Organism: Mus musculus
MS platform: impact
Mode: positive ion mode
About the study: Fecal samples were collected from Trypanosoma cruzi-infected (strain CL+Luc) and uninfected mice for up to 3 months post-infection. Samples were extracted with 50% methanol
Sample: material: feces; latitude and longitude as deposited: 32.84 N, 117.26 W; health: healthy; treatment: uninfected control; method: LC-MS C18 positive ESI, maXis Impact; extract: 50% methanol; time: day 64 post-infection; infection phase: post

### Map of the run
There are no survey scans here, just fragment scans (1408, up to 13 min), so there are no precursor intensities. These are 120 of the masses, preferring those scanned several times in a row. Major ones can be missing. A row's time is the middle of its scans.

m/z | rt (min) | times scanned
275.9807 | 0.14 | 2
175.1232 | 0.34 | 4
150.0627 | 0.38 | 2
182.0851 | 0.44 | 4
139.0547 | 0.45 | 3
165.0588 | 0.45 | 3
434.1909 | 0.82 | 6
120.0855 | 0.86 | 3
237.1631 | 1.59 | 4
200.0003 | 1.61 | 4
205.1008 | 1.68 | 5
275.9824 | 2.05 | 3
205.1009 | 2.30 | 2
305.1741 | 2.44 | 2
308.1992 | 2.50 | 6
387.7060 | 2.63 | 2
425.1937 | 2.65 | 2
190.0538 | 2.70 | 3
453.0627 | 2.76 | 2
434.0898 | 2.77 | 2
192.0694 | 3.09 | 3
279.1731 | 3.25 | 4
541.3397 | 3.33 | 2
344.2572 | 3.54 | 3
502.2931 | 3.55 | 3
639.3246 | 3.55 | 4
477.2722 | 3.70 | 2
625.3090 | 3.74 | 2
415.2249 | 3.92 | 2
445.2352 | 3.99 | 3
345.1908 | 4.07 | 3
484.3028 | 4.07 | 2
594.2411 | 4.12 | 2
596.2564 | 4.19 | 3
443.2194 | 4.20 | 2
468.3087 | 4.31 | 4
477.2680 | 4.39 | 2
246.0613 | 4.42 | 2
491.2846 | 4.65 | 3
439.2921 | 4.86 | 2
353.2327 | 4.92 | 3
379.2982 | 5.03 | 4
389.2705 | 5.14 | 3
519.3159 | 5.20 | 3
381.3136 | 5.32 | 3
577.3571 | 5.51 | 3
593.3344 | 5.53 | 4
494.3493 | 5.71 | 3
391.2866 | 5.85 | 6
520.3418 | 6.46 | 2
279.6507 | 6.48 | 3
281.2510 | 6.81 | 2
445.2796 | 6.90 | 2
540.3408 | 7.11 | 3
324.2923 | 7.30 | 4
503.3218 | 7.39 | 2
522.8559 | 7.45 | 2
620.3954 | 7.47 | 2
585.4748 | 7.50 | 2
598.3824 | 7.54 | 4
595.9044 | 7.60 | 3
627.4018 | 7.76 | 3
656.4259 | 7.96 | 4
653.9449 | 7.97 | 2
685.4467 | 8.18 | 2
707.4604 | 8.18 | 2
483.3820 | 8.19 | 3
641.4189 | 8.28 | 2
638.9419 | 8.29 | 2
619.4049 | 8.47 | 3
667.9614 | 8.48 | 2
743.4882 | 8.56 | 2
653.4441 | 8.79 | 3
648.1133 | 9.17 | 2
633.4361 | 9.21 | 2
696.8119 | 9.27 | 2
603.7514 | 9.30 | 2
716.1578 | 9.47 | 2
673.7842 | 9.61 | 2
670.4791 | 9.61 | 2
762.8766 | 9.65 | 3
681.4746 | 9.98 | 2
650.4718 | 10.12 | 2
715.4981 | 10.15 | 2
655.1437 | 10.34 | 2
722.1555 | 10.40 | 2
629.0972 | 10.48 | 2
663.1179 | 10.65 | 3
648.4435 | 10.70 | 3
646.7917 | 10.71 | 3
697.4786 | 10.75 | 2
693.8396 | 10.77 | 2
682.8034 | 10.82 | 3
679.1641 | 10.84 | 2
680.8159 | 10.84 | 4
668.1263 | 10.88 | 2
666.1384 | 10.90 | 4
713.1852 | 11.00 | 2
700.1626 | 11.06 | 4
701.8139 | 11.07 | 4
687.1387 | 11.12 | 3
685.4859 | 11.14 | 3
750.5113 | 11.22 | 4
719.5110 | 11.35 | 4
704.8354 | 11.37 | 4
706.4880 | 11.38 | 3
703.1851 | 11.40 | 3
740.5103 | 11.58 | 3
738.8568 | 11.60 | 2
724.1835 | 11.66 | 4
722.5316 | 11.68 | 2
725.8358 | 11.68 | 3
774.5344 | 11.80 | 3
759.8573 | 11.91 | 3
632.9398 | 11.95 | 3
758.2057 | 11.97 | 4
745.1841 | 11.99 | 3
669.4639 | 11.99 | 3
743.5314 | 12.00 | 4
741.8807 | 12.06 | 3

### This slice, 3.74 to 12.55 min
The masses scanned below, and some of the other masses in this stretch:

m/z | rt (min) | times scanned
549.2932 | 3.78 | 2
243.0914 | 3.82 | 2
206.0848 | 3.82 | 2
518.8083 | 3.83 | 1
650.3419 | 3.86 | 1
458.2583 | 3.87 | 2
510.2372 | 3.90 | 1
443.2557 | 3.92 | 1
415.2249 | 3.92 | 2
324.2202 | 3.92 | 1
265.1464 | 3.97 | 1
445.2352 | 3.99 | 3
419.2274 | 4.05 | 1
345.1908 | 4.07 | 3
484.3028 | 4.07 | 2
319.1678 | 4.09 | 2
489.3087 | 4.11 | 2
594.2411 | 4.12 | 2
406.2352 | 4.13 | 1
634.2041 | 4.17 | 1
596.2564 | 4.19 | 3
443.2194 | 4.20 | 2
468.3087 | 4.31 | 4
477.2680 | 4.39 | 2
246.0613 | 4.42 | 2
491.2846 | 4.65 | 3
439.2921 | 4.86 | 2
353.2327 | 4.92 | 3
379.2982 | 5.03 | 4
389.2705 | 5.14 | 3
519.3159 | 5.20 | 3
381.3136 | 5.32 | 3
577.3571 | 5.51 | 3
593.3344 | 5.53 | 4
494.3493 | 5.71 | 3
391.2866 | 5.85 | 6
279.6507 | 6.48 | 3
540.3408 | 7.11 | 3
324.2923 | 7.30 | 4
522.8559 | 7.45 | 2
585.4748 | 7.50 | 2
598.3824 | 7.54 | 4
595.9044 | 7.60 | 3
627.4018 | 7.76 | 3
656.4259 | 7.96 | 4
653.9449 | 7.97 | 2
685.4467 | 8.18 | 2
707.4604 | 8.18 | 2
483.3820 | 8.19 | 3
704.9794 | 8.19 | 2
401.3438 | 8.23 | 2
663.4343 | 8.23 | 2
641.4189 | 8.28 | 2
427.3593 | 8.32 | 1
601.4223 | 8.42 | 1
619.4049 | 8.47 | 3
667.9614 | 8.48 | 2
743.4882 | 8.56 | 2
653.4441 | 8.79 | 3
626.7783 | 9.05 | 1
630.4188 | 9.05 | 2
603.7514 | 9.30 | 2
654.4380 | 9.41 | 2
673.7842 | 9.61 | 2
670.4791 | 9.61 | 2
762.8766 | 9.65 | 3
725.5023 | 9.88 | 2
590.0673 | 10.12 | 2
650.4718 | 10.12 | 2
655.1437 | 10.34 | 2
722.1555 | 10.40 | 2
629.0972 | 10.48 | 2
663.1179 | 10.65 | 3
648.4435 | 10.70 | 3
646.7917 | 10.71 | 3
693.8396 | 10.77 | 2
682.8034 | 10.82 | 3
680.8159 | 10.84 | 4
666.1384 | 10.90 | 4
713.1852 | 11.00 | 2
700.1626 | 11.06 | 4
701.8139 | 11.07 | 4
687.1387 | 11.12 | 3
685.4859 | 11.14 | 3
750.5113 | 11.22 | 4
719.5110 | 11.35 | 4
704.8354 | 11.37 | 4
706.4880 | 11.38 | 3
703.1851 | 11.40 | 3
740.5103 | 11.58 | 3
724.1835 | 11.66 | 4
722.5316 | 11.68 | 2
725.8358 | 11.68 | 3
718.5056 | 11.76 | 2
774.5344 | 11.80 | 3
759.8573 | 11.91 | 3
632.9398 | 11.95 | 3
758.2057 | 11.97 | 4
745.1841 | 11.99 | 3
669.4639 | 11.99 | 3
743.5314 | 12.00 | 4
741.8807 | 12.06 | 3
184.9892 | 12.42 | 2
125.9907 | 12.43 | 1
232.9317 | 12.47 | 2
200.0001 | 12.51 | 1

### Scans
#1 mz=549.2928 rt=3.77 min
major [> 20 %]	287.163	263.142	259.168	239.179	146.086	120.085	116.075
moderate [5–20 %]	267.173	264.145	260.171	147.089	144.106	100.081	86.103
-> Ion formula probably C27H41N4O8+.

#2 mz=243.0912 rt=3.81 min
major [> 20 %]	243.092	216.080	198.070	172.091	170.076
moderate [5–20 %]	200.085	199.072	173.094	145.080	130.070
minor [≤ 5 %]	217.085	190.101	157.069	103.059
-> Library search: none. Tentative formulas, best first: C9H15N4O2S+ 0.58. The first would be C9H14N4O2S as [M+H]+. If C9H15N4O2S+: fragments: 216.080 C8H14N3O2S+, 198.070 C8H12N3OS+, 172.091 C7H14N3S+. Neutral losses: HCN to 216.080, CH3NO to 198.070.

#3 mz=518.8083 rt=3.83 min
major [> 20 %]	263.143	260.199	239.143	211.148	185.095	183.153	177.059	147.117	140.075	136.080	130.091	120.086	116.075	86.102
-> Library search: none. No confident formula.

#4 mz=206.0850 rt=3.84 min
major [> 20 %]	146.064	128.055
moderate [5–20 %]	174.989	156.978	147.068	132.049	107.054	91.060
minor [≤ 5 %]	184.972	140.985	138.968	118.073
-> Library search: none. Tentative formulas, best first: C8H16NO3S+ 0.76. The first would be C8H15NO3S as [M+H]+. If C8H16NO3S+: assigned product ions: 146.064 C6H12NOS+, 132.049 C5H10NOS+, 128.055 C6H10NS+, 107.054 C4H11OS+. Neutral losses: C2H4O2 to 146.064.

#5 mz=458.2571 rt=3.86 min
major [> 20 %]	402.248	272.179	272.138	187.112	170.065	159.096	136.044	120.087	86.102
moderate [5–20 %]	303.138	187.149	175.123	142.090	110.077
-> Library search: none. No confident formula.

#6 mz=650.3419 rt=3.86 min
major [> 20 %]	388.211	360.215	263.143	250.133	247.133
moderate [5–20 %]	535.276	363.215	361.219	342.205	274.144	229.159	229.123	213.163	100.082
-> Assigned ions: 274.144 C16H20NO3+, 263.143 C19H19O+, 247.133 C15H19O3+. Likely formula C31H47N5O10 ([M+H]+, ion C31H48N5O10+). Likely class: Carboxylic acids and derivatives.

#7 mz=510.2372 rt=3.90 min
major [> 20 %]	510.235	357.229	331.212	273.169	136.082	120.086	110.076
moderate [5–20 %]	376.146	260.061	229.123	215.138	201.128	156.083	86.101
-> Ion formula probably C26H37KN3O5+. This ion alone may not settle the call.

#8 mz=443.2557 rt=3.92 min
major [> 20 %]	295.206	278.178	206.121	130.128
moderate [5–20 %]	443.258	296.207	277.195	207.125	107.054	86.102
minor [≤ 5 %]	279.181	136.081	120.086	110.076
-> Ion formula probably C25H35N2O5+. This scan alone may not settle the call. Much of the strong signal is not assigned to this ion.

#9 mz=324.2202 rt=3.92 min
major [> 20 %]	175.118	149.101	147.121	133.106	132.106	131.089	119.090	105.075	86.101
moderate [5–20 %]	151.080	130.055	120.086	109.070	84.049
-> Ion formula probably C18H30NO4+. This scan alone may not settle the call. Much of the strong signal is not assigned to this ion.

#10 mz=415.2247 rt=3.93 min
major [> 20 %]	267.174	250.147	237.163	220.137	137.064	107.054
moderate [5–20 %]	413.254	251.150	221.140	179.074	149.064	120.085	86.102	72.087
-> Ion formula probably C23H31N2O5+. This scan alone may not settle the call. Much of the strong signal is not assigned to this ion.

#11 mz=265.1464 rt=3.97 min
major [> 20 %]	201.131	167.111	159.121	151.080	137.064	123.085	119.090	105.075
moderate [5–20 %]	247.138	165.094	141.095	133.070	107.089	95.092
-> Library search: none. No confident formula. Neutral losses: CH2O2 + H2O to 201.131, C6H10O4 to 119.090.

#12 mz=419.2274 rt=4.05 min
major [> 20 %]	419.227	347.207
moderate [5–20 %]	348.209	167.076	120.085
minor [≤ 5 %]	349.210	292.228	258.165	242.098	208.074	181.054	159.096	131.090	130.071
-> Likely formula C18H36O9 ([M+Na]+, ion C18H36NaO9+).
Chance of each structure for C18H36O9 [M+Na]+: CCCOCCOCCOCCOCCOCCOCCOCCC(=O)O 0.06; O=C(O)CCOCCCOCCCOCCCOCCCOCC(O)CO (in silico) 0.04; CC(C)OCCOCCOCCOCCOCCOCCOCCC(=O)O 0.04; COCCOCCOCCOCCOCCCOCCCOCCC(=O)O (in silico) 0.03; not listed 0.83

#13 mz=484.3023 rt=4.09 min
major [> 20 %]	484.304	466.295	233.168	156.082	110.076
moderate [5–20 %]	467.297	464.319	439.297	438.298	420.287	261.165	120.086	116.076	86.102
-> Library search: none. No confident formula. Neutral losses: H2O to 466.295, CH2O2 to 438.298, CH2O2 + H2O to 420.287.

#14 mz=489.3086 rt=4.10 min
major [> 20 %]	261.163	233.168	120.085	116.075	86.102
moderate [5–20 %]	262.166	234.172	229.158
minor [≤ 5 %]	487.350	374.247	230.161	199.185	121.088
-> The ion is C26H41N4O5+. Much of the strong signal is not assigned to this ion.

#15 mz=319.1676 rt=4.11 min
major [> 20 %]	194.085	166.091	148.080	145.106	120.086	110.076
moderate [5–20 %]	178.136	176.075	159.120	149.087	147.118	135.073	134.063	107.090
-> The ion is C17H23N2O4+. This scan alone may not settle the call. Much of the strong signal is not assigned to this ion.

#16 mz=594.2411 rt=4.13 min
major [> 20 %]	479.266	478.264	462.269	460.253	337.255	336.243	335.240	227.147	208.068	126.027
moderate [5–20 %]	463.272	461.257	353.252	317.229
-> Ion formula probably C26H44NO10S2+. Likely class: Steroids and steroid derivatives.

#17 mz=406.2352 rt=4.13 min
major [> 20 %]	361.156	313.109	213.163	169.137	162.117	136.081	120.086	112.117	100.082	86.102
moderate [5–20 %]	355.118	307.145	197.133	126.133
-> Ion formula probably C21H32N3O5+. This scan alone may not settle the call. Much of the strong signal is not assigned to this ion.

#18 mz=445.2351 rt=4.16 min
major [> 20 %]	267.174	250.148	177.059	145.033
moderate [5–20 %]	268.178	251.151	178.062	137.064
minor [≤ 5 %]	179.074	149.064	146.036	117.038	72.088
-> Likely JBIR-94, COc1cc(CCC(=O)NCCCCNC(=O)CCc2ccc(O)c(OC)c2)ccc1O (C24H32N2O6, [M+H]+).
Chance of each structure for C24H32N2O6 [M+H]+: JBIR-94, COc1cc(CCC(=O)NCCCCNC(=O)CCc2ccc(O)c(OC)c2)ccc1O 0.74; not listed 0.26

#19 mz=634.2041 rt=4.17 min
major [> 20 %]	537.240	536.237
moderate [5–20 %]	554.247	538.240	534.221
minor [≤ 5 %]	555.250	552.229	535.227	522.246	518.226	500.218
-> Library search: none. Tentative formulas, best first: C23H42NO15P2+ 0.10.

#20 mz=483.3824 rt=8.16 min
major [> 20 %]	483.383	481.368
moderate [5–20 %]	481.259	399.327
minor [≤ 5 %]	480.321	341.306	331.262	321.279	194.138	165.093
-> Ion formula probably C30H52NaO3+. This scan alone may not settle the call.

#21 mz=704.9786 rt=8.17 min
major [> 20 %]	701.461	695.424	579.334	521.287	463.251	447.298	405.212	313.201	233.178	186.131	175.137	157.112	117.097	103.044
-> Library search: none. Tentative formulas, best first: C18H21BrF2KN4O16+ 1.00. The first would be C18H21BrF2N4O16 as [M+K]+.

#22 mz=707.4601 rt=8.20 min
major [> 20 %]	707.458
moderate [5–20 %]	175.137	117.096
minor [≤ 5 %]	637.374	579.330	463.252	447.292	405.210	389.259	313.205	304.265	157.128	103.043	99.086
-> Ion formula probably C34H68NaO13+. This scan alone may not settle the call.

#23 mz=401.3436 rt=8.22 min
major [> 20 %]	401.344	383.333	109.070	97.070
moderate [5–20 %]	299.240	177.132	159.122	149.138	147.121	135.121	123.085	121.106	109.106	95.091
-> Fragments: 383.333 C27H43O+, 299.240 C21H31O+. Likely formula C27H44O2 ([M+H]+, ion C27H45O2+). Much of the strong signal is not assigned to this ion.

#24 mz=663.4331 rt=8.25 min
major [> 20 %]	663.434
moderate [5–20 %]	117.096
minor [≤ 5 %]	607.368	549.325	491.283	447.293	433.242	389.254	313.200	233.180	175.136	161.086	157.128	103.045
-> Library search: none. No confident formula. Neutral losses: C4H8 to 607.368.

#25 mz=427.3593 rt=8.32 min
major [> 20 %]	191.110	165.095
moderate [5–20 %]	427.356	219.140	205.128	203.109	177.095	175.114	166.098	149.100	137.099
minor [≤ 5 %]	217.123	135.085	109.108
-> The ion is C29H47O2+. This scan alone may not settle the call. Much of the strong signal is not assigned to this ion.

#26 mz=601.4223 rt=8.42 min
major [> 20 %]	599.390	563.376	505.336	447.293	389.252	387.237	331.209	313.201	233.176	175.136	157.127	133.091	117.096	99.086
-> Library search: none. No confident formula.

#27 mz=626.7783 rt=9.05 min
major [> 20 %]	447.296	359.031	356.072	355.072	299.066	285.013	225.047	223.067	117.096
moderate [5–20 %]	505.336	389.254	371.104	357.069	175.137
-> Reads as siloxane background ion.

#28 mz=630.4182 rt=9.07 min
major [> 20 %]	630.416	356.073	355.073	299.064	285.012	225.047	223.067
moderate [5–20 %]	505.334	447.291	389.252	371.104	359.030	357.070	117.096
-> Reads as siloxane background ion.

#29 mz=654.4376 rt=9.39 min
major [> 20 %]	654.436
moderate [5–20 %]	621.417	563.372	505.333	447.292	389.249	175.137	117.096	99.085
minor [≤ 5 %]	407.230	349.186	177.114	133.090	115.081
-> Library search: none. No confident formula. Neutral losses: C3H9NO2 to 563.372.

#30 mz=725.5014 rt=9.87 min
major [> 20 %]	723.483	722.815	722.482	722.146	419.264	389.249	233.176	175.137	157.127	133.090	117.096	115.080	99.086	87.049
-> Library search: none. No confident formula.

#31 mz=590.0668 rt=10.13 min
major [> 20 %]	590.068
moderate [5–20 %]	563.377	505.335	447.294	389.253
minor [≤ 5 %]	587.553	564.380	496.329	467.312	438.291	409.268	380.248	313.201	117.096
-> Reads as inorganic or metal-containing ion. This scan alone may not settle the call.

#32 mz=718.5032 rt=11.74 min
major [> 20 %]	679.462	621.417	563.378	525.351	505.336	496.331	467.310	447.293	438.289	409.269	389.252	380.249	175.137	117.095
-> Ion formula probably C34H72NO14+. The call may need more than this one scan.

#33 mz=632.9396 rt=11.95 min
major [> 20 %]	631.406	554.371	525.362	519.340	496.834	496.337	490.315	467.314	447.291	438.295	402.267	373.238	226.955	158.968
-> Reads as inorganic or metal-containing ion. This scan alone may not settle the call.

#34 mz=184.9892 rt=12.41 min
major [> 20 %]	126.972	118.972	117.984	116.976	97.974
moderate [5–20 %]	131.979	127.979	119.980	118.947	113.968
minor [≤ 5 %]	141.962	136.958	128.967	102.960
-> Reads as inorganic or metal-containing ion.

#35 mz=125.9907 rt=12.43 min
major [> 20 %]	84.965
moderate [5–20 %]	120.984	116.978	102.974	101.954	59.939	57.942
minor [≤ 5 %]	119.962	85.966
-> Reads as inorganic or metal-containing ion.

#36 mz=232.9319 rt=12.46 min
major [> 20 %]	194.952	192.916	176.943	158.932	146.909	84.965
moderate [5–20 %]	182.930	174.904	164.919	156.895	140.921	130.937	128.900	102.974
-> Reads as inorganic or metal-containing ion.

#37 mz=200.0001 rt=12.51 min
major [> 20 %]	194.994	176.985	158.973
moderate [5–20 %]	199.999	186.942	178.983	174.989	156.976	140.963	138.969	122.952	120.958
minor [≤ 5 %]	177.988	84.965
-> Reads as inorganic or metal-containing ion.

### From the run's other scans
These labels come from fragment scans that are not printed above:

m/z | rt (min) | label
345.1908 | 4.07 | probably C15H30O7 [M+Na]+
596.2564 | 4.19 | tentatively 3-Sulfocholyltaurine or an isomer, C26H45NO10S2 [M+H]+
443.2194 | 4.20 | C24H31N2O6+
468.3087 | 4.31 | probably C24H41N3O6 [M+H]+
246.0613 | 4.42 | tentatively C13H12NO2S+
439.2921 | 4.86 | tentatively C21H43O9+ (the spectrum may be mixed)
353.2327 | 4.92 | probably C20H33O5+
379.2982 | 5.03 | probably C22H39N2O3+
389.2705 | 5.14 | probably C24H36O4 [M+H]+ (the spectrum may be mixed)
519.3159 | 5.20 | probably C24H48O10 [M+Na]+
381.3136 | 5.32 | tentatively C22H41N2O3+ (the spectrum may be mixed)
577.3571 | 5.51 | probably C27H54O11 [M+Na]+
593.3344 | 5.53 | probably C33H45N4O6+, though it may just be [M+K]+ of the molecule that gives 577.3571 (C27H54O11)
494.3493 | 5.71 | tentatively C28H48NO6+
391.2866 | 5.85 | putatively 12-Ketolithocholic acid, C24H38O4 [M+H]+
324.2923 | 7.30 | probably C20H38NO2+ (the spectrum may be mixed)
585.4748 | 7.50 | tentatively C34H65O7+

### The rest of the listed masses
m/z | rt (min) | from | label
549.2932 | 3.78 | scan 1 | tentatively C27H41N4O8+
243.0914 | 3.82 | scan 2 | unassigned
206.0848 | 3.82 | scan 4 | unassigned
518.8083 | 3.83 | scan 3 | unassigned
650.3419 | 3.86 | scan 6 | probably C31H47N5O10 [M+H]+
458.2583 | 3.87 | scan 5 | unassigned
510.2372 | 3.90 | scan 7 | tentatively C26H37KN3O5+
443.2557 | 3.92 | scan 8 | tentatively C25H35N2O5+ (the spectrum may be mixed)
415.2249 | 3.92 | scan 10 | tentatively C23H31N2O5+ (the spectrum may be mixed)
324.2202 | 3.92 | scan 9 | tentatively C18H30NO4+ (the spectrum may be mixed)
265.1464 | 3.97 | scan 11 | unassigned
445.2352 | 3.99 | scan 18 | likely JBIR-94, C24H32N2O6 [M+H]+
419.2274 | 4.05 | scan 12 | probably C18H36O9 [M+Na]+
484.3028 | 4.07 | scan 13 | unassigned
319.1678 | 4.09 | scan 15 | probably C17H23N2O4+ (the spectrum may be mixed)
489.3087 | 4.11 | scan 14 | probably C26H41N4O5+ (the spectrum may be mixed)
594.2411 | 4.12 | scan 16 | tentatively C26H44NO10S2+
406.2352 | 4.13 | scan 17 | tentatively C21H32N3O5+ (the spectrum may be mixed)
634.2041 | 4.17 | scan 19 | unassigned
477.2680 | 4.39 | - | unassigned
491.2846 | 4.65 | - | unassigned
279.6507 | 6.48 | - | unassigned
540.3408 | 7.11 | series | probably an ethoxylated polymer, in a series 44.026 Da apart in neutral mass
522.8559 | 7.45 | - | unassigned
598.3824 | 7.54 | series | probably an ethoxylated polymer, in a series 44.026 Da apart in neutral mass
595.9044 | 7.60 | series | probably an ethoxylated polymer, in a series 44.026 Da apart in neutral mass
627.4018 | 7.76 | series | probably an ethoxylated polymer, in a series 44.026 Da apart in neutral mass
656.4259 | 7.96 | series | probably an ethoxylated polymer, in a series 44.026 Da apart in neutral mass
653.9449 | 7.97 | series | probably an ethoxylated polymer, in a series 44.026 Da apart in neutral mass
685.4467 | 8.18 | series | probably an ethoxylated polymer, in a series 44.026 Da apart in neutral mass
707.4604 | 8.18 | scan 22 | tentatively C34H68NaO13+, in a PEG-type series, so probably a contaminant
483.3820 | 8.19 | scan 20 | tentatively C30H52NaO3+
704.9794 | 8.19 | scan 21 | unassigned
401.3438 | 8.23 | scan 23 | probably C27H44O2 [M+H]+ (the spectrum may be mixed)
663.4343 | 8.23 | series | probably an ethoxylated polymer, in a series 44.026 Da apart in neutral mass
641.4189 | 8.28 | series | probably an ethoxylated polymer, in a series 44.026 Da apart in neutral mass
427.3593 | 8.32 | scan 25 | probably C29H47O2+ (the spectrum may be mixed)
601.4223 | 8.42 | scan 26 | unassigned
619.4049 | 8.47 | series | probably an ethoxylated polymer, in a series 44.026 Da apart in neutral mass
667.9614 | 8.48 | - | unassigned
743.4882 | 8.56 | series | probably an ethoxylated polymer, in a series 44.026 Da apart in neutral mass
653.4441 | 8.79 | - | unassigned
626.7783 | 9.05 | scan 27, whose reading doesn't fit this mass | unassigned
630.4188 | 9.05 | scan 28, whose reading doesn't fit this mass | unassigned
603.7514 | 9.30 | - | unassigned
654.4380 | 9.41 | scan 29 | unassigned
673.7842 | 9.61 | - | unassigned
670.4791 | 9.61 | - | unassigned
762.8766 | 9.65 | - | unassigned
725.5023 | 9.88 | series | probably an ethoxylated polymer, in a series 44.026 Da apart in neutral mass
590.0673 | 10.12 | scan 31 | probably an inorganic or metal-containing ion
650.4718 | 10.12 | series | probably an ethoxylated polymer, in a series 44.026 Da apart in neutral mass
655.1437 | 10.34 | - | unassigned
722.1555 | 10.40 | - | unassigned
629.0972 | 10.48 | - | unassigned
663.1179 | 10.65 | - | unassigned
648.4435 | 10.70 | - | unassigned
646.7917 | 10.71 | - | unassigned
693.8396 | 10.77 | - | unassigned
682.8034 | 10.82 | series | probably an ethoxylated polymer, in a series 44.026 Da apart in neutral mass
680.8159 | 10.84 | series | probably an ethoxylated polymer, in a series 44.026 Da apart in neutral mass
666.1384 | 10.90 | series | probably an ethoxylated polymer, in a series 44.026 Da apart in neutral mass
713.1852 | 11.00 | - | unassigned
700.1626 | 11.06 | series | probably an ethoxylated polymer, in a series 44.026 Da apart in neutral mass
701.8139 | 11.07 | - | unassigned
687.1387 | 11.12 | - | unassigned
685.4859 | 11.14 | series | probably an ethoxylated polymer, in a series 44.026 Da apart in neutral mass
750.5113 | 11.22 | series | probably an ethoxylated polymer, in a series 44.026 Da apart in neutral mass
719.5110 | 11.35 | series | probably an ethoxylated polymer, in a series 44.026 Da apart in neutral mass
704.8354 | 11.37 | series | probably an ethoxylated polymer, in a series 44.026 Da apart in neutral mass
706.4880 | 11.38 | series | probably an ethoxylated polymer, in a series 44.026 Da apart in neutral mass
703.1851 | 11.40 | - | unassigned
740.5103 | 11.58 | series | probably an ethoxylated polymer, in a series 44.026 Da apart in neutral mass
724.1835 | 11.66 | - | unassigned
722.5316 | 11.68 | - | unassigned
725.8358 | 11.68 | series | probably an ethoxylated polymer, in a series 44.026 Da apart in neutral mass
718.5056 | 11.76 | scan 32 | tentatively C34H72NO14+
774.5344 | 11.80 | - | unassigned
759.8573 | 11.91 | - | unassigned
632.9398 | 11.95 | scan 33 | probably an inorganic or metal-containing ion
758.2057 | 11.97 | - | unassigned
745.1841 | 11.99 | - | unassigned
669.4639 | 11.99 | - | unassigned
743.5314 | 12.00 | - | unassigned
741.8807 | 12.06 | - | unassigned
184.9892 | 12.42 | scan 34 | probably an inorganic or metal-containing ion
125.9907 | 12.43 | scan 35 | probably an inorganic or metal-containing ion
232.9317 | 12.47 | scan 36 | probably an inorganic or metal-containing ion
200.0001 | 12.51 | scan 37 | probably an inorganic or metal-containing ion